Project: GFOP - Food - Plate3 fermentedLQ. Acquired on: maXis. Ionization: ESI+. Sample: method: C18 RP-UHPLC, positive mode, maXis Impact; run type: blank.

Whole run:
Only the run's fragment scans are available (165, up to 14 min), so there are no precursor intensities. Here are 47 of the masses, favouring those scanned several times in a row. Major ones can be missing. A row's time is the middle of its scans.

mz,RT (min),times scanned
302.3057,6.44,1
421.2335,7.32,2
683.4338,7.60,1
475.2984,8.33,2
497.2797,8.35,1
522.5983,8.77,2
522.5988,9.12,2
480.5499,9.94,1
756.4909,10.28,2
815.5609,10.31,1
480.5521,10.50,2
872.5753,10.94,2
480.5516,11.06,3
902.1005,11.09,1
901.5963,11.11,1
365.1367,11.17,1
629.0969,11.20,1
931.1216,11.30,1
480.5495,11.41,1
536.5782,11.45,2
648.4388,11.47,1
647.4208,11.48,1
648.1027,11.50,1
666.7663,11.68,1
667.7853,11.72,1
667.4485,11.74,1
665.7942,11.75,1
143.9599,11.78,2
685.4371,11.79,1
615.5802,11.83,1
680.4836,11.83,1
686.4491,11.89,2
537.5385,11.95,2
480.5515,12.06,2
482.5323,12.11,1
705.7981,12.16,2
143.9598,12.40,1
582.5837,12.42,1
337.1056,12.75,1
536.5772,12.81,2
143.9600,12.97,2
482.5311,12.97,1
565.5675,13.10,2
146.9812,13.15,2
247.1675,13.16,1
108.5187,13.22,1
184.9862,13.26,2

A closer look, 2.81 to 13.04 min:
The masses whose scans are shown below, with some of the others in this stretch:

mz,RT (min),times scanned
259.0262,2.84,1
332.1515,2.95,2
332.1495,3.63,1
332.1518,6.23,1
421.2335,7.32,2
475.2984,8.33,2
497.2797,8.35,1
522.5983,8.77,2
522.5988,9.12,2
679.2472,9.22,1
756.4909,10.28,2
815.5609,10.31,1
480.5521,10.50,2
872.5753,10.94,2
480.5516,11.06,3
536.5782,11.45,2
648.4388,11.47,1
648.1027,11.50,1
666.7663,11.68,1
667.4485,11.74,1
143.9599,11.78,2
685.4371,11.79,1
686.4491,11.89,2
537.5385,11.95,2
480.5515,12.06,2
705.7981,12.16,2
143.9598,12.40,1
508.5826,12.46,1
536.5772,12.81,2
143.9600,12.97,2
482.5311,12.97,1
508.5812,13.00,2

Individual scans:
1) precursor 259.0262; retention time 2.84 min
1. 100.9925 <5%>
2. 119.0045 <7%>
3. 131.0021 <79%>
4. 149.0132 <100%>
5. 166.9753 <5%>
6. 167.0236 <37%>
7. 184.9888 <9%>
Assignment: Likely metal adduct ion. Confidence 0.82.

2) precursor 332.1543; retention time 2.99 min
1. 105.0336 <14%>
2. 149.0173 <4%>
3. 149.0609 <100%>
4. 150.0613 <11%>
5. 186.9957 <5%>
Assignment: Not annotated.

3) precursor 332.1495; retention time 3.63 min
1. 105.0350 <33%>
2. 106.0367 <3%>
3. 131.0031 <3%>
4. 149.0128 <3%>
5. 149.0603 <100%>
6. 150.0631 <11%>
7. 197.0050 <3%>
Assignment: [M+NH4]+ of C18H18O5; probably Diethylene glycol dibenzoate, O=C(OCCOCCOC(=O)c1ccccc1)c1ccccc1 or a near isomer. Confidence 0.89. Class: Benzene and substituted derivatives.
Peaks: 149.0603 C9H9O2+; 105.0350 C7H5O+
Chance of each structure for C18H18O5 [M+NH4]+: 49% Diethylene glycol dibenzoate, O=C(OCCOCCOC(=O)c1ccccc1)c1ccccc1; 51% other

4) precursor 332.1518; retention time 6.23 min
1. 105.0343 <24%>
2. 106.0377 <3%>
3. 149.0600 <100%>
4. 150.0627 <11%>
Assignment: [M+NH4]+ of C18H18O5; probably Diethylene glycol dibenzoate, O=C(OCCOCCOC(=O)c1ccccc1)c1ccccc1 or a near isomer. Confidence 0.89.
Peaks: 149.0600 C9H9O2+; 105.0343 C7H5O+
Chance of each structure for C18H18O5 [M+NH4]+: 49% Diethylene glycol dibenzoate, O=C(OCCOCCOC(=O)c1ccccc1)c1ccccc1; 51% other

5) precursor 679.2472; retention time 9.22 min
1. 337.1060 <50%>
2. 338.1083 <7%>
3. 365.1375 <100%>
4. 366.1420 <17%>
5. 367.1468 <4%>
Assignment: Formula candidates: C29H43O18+, score 0.33.

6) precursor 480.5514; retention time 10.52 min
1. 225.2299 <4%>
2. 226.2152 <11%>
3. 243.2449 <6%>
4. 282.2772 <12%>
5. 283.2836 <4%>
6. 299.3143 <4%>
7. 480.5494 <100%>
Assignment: Ion formula probably C33H70N+. This scan alone may not settle the call.

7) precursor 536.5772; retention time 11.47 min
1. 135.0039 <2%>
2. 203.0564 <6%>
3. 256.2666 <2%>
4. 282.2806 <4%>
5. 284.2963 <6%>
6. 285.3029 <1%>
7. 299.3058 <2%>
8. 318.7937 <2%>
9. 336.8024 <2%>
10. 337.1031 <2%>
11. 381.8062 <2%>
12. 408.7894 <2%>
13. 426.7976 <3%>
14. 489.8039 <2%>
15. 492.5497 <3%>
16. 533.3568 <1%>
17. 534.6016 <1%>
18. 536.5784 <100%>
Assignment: Ion formula probably C36H74NO+.

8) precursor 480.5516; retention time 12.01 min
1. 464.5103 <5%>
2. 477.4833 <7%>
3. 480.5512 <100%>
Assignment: Composition C33H70N+; not identified further. This scan alone may not settle the call.

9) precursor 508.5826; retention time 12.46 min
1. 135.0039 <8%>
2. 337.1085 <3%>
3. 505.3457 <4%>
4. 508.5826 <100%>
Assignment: Ion formula probably C35H74N+.

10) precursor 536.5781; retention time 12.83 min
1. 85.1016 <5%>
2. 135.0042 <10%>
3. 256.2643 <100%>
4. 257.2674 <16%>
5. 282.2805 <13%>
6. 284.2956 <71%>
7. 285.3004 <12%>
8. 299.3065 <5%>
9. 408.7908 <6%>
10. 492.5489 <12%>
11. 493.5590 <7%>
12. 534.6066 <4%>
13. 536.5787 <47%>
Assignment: Ion formula probably C36H74NO+. Confidence 0.60.
Peaks: 536.5787 C36H74NO+ (precursor); 492.5489 C34H70N+; 284.2956 C18H38NO+; 282.2805 C18H36NO+; 256.2643 C16H34NO+; 85.1016 C6H13+
Chance of each structure for C36H73NO [M+H]+: 12% CCCCCCCCCCCCCCCCCCCCNC(=O)CCCCCCCCCCCCCCC (in silico); 10% N-octadecyloctadecanamide, CCCCCCCCCCCCCCCCCCNC(=O)CCCCCCCCCCCCCCCCC; 78% other

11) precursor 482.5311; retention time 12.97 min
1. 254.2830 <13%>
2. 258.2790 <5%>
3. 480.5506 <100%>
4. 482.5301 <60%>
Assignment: Likely inorganic or metal-containing ion. Confidence 0.80.

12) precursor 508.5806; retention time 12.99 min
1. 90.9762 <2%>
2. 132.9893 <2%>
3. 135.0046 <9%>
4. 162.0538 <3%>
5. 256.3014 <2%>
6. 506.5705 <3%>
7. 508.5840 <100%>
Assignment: Ion formula probably C35H74N+. This scan alone may not settle the call.

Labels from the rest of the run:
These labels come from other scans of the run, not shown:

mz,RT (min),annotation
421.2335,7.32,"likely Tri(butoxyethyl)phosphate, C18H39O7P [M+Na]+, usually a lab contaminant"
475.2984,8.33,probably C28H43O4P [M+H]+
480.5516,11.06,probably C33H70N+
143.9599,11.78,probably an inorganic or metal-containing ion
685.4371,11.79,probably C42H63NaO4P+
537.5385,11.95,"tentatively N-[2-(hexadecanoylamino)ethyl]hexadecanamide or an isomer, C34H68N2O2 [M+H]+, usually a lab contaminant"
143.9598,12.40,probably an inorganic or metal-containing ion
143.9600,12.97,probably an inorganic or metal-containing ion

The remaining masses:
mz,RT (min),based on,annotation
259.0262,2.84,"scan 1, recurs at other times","probably a metal adduct ion (perhaps background, or a peak's tail)"
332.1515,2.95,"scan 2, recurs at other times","unknown (perhaps background, or a peak's tail)"
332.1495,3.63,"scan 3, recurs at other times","likely Diethylene glycol dibenzoate or an isomer, C18H18O5 [M+NH4]+, usually a lab contaminant (perhaps background, or a peak's tail)"
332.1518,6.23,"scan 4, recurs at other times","likely Diethylene glycol dibenzoate or an isomer, C18H18O5 [M+NH4]+, usually a lab contaminant (perhaps background, or a peak's tail)"
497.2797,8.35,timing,probably [M+Na]+ of the molecule that gives 475.2984 (C28H43O4P)
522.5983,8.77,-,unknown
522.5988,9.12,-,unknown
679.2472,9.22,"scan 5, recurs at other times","unknown (perhaps background, or a peak's tail)"
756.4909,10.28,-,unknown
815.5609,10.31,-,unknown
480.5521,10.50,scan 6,tentatively C33H70N+
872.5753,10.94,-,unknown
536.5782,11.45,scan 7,tentatively C36H74NO+
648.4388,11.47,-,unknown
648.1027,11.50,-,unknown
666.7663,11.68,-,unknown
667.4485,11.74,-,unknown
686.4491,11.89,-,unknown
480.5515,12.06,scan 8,probably C33H70N+
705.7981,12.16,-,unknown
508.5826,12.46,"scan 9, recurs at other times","tentatively C35H74N+ (perhaps background, or a peak's tail)"
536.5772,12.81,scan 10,tentatively C36H74NO+
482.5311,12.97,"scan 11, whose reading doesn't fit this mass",unknown
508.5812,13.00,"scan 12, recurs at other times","tentatively C35H74N+ (perhaps background, or a peak's tail)"

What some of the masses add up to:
- At 8.33 min, 2 masses probably come from one molecule, C28H43O4P: 475.2984 [M+H]+ and 497.2797 [M+Na]+.